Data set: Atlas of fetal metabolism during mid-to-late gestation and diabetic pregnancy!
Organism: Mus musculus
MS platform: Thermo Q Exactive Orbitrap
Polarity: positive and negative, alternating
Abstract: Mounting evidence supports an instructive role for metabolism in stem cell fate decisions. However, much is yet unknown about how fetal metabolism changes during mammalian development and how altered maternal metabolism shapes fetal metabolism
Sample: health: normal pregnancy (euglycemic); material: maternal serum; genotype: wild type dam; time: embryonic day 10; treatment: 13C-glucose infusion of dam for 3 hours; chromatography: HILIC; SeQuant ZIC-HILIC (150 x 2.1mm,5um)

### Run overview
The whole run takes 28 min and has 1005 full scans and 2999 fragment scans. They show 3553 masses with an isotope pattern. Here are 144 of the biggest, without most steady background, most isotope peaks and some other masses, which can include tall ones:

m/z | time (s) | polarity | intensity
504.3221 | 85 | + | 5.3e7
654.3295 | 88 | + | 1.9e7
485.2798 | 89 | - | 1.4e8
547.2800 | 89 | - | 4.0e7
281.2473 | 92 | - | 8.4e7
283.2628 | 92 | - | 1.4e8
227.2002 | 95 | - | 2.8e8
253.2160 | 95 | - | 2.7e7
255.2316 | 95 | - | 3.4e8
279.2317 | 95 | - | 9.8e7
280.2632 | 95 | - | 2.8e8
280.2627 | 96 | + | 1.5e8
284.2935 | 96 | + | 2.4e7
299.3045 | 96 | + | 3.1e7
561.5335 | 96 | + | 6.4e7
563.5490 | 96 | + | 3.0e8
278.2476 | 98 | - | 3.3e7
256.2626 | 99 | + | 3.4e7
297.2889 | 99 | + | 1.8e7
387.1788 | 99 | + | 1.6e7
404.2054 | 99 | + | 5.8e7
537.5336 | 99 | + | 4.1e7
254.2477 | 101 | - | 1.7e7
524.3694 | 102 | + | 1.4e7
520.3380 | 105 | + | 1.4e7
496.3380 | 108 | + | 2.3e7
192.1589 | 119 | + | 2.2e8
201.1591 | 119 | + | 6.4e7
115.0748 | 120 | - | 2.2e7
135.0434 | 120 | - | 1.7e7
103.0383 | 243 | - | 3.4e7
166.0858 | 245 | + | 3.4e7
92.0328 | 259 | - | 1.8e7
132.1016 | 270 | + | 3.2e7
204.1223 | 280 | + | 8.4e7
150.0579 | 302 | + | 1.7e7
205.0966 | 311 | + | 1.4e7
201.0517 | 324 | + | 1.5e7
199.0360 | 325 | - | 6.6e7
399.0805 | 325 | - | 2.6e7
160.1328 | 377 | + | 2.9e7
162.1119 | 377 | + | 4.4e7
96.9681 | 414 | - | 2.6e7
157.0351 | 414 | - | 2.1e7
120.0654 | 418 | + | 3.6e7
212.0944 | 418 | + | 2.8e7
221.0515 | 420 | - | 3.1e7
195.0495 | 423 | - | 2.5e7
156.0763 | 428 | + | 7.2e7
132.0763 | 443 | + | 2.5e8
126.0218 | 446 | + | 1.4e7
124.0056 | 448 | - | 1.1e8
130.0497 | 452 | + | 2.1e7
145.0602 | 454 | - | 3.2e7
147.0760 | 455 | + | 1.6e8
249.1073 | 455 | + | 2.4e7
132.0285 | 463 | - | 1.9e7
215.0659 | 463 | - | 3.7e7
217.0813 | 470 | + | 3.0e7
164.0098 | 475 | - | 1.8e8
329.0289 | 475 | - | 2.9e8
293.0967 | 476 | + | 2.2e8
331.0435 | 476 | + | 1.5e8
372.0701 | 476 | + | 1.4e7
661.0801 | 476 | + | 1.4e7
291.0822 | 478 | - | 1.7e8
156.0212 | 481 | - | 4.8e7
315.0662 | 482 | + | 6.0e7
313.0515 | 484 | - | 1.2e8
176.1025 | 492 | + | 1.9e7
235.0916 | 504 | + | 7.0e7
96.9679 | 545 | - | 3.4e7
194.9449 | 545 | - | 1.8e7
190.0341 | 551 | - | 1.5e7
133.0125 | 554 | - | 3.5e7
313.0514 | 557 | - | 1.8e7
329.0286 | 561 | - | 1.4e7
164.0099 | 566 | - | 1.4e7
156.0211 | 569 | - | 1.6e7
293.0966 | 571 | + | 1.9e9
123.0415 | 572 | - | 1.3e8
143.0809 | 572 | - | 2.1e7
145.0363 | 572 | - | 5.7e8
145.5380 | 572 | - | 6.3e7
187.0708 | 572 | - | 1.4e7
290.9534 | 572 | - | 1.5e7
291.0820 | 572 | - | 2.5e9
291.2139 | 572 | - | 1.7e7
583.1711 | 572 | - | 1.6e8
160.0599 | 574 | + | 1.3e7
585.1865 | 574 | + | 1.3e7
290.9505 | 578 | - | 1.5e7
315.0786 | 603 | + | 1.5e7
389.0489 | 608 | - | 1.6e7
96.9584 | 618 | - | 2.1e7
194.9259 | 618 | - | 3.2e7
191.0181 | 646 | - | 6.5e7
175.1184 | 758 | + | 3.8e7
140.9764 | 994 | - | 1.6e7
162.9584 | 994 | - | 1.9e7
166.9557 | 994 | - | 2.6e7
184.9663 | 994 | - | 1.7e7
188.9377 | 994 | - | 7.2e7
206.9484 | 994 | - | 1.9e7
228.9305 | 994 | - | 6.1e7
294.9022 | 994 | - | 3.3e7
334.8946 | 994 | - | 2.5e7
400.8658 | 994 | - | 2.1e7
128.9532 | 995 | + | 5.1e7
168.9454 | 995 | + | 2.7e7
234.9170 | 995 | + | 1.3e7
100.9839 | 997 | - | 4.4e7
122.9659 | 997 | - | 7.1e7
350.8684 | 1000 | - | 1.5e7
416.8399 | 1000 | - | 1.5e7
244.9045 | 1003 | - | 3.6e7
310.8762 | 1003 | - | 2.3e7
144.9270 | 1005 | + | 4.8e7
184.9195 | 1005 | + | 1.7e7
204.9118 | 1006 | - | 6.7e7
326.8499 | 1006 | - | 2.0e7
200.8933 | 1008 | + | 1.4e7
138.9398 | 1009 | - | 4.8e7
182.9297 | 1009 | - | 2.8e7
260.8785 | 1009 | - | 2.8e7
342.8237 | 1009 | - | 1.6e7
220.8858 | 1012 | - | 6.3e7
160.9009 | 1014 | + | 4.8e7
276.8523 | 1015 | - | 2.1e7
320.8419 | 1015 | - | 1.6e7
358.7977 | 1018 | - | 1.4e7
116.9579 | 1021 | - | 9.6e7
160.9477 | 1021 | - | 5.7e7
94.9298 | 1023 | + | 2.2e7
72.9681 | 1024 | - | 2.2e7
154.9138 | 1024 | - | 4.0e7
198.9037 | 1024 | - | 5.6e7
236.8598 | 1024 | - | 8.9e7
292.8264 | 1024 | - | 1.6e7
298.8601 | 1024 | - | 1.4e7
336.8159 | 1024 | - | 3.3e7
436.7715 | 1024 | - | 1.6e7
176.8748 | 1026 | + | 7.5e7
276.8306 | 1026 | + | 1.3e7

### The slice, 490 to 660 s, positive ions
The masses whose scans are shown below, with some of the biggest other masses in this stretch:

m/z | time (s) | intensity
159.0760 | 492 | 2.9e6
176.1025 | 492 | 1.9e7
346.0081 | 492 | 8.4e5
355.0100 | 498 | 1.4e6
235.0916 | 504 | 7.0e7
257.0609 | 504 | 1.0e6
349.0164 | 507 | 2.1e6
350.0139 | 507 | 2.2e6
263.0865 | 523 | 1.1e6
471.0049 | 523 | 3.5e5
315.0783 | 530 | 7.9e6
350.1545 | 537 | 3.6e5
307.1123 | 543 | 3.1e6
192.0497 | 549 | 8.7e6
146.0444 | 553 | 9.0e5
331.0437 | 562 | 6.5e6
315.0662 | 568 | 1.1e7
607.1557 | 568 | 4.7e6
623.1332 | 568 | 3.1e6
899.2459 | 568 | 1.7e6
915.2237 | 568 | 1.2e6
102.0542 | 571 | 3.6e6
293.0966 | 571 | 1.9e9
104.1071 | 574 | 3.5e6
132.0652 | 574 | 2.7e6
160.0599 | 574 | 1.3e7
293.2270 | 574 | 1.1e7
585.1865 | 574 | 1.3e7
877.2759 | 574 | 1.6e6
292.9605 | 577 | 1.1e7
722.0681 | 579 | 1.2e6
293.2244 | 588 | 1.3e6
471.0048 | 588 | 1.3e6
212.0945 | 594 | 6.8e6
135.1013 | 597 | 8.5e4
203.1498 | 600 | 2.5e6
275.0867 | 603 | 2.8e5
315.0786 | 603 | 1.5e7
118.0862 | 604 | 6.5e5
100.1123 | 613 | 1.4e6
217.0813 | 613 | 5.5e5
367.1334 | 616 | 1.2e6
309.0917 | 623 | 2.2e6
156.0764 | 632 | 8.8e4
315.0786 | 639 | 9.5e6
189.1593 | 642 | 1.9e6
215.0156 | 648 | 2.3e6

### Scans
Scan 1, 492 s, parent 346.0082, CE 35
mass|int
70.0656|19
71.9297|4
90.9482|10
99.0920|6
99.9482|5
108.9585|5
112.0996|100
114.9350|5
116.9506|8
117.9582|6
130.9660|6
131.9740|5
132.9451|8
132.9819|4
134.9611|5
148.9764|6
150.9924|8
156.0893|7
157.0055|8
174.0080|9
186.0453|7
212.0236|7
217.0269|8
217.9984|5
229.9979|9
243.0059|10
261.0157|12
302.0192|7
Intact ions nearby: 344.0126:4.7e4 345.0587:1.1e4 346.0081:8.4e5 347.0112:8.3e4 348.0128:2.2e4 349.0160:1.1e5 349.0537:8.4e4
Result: Likely iron adduct ion: FeC10H14N2O8+. Estimated probability 0.84.

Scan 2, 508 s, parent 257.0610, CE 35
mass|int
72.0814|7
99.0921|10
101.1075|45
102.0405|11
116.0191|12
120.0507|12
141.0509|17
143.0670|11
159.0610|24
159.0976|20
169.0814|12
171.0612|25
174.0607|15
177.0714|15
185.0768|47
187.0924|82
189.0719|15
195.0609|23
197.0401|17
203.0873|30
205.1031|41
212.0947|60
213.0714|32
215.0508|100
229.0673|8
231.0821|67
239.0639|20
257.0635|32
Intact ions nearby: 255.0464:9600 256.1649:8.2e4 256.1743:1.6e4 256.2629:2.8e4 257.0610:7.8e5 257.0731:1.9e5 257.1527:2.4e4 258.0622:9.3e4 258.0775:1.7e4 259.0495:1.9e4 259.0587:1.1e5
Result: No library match. No confident formula. Neutral losses: C2H2O to 215.0508, CO2 to 213.0714, C2H4O2 to 197.0401, C3H2O3 to 171.0612. Fragments with one fitting formula: 99.0921 C5H11N2+, 72.0814 C4H10N+.

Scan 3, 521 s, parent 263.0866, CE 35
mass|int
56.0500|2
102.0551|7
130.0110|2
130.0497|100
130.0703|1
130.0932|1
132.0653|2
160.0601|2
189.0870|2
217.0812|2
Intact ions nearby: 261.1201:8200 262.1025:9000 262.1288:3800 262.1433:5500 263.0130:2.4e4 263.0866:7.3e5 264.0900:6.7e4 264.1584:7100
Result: Ion C9H15N2O7+, likely [M+H]+ of C9H14N2O7; structure open. Estimated probability 0.98. Likely class: Carboxylic acids and derivatives.
Peak formulas, by exact mass: 102.0551 = C4H8NO2+ | 130.0497 = C5H8NO3+
Possible structures for C9H14N2O7 [M+H]+ (probability): 21% O=CN(CCN(CC(=O)O)CC(=O)O)CC(=O)O (in silico) | 79% something else

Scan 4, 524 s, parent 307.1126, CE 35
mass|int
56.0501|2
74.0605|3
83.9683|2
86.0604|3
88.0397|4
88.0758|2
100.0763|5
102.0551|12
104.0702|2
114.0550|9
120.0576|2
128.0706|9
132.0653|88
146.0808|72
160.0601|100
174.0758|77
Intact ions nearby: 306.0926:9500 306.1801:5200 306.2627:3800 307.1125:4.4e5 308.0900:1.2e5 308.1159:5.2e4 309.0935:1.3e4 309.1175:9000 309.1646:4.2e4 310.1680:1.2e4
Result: Ion C11H19N2O8+, likely [M+H]+ of C11H18N2O8; structure open. Estimated probability 1.00. Likely class: Carboxylic acids and derivatives.
Peak formulas, by exact mass: 88.0397 = C3H6NO2+ | 100.0763 = C5H10NO+ | 102.0551 = C4H8NO2+ | 114.0550 = C5H8NO2+ | 128.0706 = C6H10NO2+ | 132.0653 = C5H10NO3+ | 146.0808 = C6H12NO3+ | 160.0601 = C6H10NO4+ | 174.0758 = C7H12NO4+
Possible structures for C11H18N2O8 [M+H]+ (probability): 14% CC(C(=O)O)N(CCN(CC(=O)O)CC(=O)O)CC(=O)O | 4% COC(=O)CN(CCN(CC(=O)O)CC(=O)O)CC(=O)O (in silico) | 3% CC(CN(CC(=O)O)CC(=O)O)N(CC(=O)O)CC(=O)O | 79% something else

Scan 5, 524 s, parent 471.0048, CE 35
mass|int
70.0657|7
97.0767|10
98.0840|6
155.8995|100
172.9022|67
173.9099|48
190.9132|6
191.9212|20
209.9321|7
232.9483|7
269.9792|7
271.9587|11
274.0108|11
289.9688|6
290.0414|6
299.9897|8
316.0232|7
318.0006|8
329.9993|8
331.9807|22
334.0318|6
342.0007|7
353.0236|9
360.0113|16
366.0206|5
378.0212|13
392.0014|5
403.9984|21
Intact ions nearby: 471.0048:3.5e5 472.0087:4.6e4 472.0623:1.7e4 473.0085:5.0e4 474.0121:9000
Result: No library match. No confident formula. Fragments with one fitting formula: 97.0767 C5H9N2+, 70.0657 C4H8N+.

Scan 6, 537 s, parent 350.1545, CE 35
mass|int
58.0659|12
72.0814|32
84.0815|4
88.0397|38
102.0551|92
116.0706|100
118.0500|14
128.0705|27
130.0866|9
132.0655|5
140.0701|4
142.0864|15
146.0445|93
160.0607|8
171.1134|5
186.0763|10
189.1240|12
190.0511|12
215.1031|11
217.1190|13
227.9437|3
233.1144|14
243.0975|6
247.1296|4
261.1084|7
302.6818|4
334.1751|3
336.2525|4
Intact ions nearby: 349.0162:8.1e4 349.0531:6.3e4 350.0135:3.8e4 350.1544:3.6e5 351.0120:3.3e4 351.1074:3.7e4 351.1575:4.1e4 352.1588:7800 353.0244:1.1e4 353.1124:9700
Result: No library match. No confident formula. Fragments with one fitting formula: 118.0500 C4H8NO3+, 116.0706 C5H10NO2+, 102.0551 C4H8NO2+, 88.0397 C3H6NO2+, 72.0814 C4H10N+, 58.0659 C3H8N+.

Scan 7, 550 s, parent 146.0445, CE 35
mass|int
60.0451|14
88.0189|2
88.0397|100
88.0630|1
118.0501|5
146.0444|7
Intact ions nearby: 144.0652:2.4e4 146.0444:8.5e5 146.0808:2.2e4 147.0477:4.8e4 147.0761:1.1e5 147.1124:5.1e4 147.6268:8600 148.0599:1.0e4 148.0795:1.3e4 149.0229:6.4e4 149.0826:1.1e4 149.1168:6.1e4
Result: Ion formula C5H8NO4+; adduct and structure open. Possibly formed in the source. Estimated probability 0.95.
Peak formulas, by exact mass: 60.0451 = C2H6NO+ | 88.0397 = C3H6NO2+ | 118.0501 = C4H8NO3+ | 146.0444 = C5H8NO4+ (precursor)

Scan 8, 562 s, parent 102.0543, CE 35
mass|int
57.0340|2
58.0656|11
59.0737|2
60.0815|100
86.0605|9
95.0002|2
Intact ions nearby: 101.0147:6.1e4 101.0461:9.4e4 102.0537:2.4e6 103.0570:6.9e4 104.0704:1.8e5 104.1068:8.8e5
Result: Ion formula probably C4H8NO2+. Much of the strong signal is not assigned to this ion.

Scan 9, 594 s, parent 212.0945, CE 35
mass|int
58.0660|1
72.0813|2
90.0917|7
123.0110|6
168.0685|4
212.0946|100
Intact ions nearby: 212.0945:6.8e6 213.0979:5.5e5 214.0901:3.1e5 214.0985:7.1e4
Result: Ion formula C7H18NO4S+; adduct and structure open. Estimated probability 1.00.
Peak formulas, by exact mass: 58.0660 = C3H8N+ | 72.0813 = C4H10N+ | 90.0917 = C4H12NO+ | 123.0110 = C3H7O3S+ | 168.0685 = C5H14NO3S+ | 212.0946 = C7H18NO4S+ (precursor)

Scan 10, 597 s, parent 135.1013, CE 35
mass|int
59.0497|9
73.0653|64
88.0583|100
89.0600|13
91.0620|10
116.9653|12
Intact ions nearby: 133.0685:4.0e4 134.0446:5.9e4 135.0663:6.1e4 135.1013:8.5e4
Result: Ion formula C6H15O3+; adduct and structure open.

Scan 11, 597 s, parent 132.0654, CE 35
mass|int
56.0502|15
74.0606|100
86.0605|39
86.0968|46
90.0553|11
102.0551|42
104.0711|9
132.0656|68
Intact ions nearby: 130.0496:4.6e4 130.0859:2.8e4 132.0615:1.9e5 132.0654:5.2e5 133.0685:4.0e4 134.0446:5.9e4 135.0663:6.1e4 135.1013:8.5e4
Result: Ion formula C5H10NO3+; adduct and structure open. Estimated probability 0.99.
Peak formulas, by exact mass: 56.0502 = C3H6N+ | 74.0606 = C3H8NO+ | 86.0605 = C4H8NO+ | 90.0553 = C3H8NO2+ | 102.0551 = C4H8NO2+ | 104.0711 = C4H10NO2+ | 132.0656 = C5H10NO3+ (precursor)

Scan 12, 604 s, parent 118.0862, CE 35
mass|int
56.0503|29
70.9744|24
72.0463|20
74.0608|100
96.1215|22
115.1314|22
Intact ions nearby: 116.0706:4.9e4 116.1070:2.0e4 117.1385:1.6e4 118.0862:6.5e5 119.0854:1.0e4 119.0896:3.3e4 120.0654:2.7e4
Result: Ion formula C5H12NO2+; adduct and structure open. Estimated probability 0.93.
Peak formulas, by exact mass: 56.0503 = C3H6N+ | 74.0608 = C3H8NO+

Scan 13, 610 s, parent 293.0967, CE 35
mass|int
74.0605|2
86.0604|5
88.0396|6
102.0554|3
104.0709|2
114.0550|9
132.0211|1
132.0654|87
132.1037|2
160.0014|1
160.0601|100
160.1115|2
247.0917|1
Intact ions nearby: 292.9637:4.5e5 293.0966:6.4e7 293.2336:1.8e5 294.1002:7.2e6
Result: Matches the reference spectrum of EDTA. Formula C10H16N2O8, ion [M+H]+, structure C(C(=O)O)N(CCN(CC(=O)O)CC(=O)O)CC(=O)O.
Peak formulas, by exact mass: 74.0605 = C3H8NO+ | 86.0604 = C4H8NO+ | 88.0396 = C3H6NO2+ | 102.0554 = C4H8NO2+ | 104.0709 = C4H10NO2+ | 114.0550 = C5H8NO2+ | 132.0654 = C5H10NO3+ | 160.0601 = C6H10NO4+ (*CCN(CC(=O)O)CC(=O)O) | 247.0917 = C9H15N2O6+

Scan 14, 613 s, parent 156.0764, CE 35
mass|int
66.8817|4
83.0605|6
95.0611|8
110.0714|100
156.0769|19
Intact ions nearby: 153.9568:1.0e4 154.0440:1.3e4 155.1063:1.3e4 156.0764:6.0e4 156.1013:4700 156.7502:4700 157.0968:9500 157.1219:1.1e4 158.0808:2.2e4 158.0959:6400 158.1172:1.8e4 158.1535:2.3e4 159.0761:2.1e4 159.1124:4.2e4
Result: [M+H]+ of C6H9N3O2: histidine, NC(Cc1c[nH]cn1)C(=O)O. Estimated probability 0.95.
Peak formulas, by exact mass: 83.0605 = C4H7N2+ (*Cc1c[nH]cn1) | 95.0611 = C5H7N2+ | 110.0714 = C5H8N3+ histidine immonium | 156.0769 = C6H10N3O2+ (precursor)
Possible structures for C6H9N3O2 [M+H]+ (probability): 95% histidine, NC(Cc1c[nH]cn1)C(=O)O | 5% something else

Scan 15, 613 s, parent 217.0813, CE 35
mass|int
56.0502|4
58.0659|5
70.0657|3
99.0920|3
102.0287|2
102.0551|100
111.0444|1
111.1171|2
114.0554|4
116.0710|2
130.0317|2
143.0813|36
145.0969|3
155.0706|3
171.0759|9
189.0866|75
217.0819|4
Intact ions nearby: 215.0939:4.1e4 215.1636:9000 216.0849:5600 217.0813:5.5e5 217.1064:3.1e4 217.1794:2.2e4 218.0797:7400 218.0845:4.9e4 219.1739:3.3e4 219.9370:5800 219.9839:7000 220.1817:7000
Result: Ion C8H13N2O5+, likely [M+H]+ of C8H12N2O5; structure open. Estimated probability 0.88. Likely class: Carboxylic acids and derivatives.
Peak formulas, by exact mass: 58.0659 = C3H8N+ | 102.0551 = C4H8NO2+ | 143.0813 = C6H11N2O2+ | 171.0759 = C7H11N2O3+ | 189.0866 = C7H13N2O4+ | 217.0819 = C8H13N2O5+ (precursor)
Possible structures (probability): 19% 2-[4-(carboxymethyl)-3-oxopiperazin-1-yl]acetic acid, O=C(O)CN1CCN(CC(=O)O)C(=O)C1 as [M+H]+ | 13% Ethylenediaminetriacetic acid, O=C(O)CNCCN(CC(=O)O)CC(=O)O as [M+H-H2O]+ | 3% CC(C(=O)O)N1CC(C(=O)O)NCC1=O as [M+H]+ (in silico) | 65% something else

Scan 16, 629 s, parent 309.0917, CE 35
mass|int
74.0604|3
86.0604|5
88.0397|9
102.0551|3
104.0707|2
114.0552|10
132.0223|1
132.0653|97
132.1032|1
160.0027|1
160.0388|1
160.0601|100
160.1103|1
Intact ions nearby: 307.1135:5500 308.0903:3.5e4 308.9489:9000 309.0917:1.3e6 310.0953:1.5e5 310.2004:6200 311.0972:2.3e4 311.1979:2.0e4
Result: Ion C10H17N2O9+, likely [M+H]+ of C10H16N2O9; structure open. Estimated probability 0.98.
Peak formulas, by exact mass: 86.0604 = C4H8NO+ | 88.0397 = C3H6NO2+ | 114.0552 = C5H8NO2+ | 132.0653 = C5H10NO3+ | 160.0601 = C6H10NO4+
Possible structures for C10H16N2O9 [M+H]+ (probability): 18% O=C(O)CN(CC[N+]([O-])(CC(=O)O)CC(=O)O)CC(=O)O (in silico) | 14% O=C(O)CN(CCN(CC(=O)O)C(O)C(=O)O)CC(=O)O | 68% something else

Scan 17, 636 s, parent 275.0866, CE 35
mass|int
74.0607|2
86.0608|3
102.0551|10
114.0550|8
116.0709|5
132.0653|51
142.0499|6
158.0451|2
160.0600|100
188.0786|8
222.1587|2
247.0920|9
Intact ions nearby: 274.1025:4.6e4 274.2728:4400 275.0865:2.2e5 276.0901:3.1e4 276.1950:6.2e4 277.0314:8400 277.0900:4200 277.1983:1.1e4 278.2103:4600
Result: Ion formula probably C10H15N2O7+. Estimated probability 0.84.
Peak formulas, by exact mass: 102.0551 = C4H8NO2+ | 114.0550 = C5H8NO2+ | 116.0709 = C5H10NO2+ | 132.0653 = C5H10NO3+ | 142.0499 = C6H8NO3+ | 160.0600 = C6H10NO4+ | 247.0920 = C9H15N2O6+

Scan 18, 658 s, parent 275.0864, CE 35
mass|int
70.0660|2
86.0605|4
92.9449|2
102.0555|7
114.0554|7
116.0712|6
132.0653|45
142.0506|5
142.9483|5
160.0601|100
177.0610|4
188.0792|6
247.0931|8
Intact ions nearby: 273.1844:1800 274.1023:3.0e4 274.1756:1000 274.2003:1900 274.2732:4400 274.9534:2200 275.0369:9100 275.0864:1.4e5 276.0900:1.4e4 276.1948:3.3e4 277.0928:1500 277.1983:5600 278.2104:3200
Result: Ion formula probably C10H15N2O7+. Estimated probability 0.84.
Peak formulas, by exact mass: 86.0605 = C4H8NO+ | 102.0555 = C4H8NO2+ | 114.0554 = C5H8NO2+ | 116.0712 = C5H10NO2+ | 132.0653 = C5H10NO3+ | 142.0506 = C6H8NO3+ | 160.0601 = C6H10NO4+ | 247.0931 = C9H15N2O6+

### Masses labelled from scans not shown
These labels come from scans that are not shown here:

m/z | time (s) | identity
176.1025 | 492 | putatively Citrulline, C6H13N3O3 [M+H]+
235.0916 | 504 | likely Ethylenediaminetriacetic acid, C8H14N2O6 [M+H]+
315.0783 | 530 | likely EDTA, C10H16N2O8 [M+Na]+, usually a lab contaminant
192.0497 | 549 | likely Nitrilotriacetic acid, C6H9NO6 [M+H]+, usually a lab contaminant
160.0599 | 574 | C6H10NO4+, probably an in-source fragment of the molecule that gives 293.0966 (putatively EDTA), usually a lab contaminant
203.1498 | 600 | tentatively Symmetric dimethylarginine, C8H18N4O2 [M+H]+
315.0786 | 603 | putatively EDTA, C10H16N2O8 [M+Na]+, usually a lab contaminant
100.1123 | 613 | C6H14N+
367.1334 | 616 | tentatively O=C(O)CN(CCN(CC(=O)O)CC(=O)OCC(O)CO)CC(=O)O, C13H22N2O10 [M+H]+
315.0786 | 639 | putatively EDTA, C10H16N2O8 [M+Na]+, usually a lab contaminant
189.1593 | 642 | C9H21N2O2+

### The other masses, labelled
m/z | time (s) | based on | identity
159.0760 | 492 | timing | probably [M+H-NH3]+ of the molecule that gives 176.1025 (putatively Citrulline)
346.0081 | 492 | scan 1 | probably an iron adduct ion
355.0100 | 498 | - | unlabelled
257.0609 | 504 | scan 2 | unlabelled
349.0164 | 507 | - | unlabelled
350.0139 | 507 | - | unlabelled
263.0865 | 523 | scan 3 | probably C9H14N2O7 [M+H]+
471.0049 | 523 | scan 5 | unlabelled
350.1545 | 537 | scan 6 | unlabelled
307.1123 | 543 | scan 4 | probably C11H18N2O8 [M+H]+
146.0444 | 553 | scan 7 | C5H8NO4+
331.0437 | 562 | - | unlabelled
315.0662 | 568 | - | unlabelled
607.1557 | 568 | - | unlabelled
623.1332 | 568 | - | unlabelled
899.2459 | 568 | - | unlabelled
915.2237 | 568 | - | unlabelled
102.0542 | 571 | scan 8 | tentatively C4H8NO2+ (the spectrum may be mixed)
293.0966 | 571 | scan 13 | putatively EDTA, C10H16N2O8 [M+H]+, usually a lab contaminant
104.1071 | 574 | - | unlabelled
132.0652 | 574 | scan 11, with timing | C5H10NO3+, probably an in-source fragment of the molecule that gives 293.0966 (putatively EDTA), usually a lab contaminant
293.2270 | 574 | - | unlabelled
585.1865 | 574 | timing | probably [2M+H]+ of the molecule that gives 293.0966 (putatively EDTA), usually a lab contaminant
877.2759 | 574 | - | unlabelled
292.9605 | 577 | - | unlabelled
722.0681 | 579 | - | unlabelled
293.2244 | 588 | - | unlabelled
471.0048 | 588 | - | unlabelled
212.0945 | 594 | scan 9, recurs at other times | C7H18NO4S+ (perhaps background, or a peak's tail)
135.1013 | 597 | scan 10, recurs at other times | probably C6H15O3+ (perhaps background, or a peak's tail)
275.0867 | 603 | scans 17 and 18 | tentatively C10H15N2O7+
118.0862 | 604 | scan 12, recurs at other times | C5H12NO2+ (perhaps background, or a peak's tail)
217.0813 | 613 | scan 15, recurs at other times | probably C8H12N2O5 [M+H]+ (perhaps background, or a peak's tail)
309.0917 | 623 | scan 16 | probably C10H16N2O9 [M+H]+
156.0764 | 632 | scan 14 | histidine, C6H9N3O2 [M+H]+
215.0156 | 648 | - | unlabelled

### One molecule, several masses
- At 492 s, 2 masses probably come from one molecule, putatively Citrulline (C6H13N3O3): 176.1025 [M+H]+ and 159.0760 [M+H-NH3]+.
- At 571 s, 4 masses probably come from one molecule, putatively EDTA (C10H16N2O8), usually a lab contaminant: 293.0966 [M+H]+, 585.1865 [2M+H]+, 132.0652 fragment and 160.0599 fragment.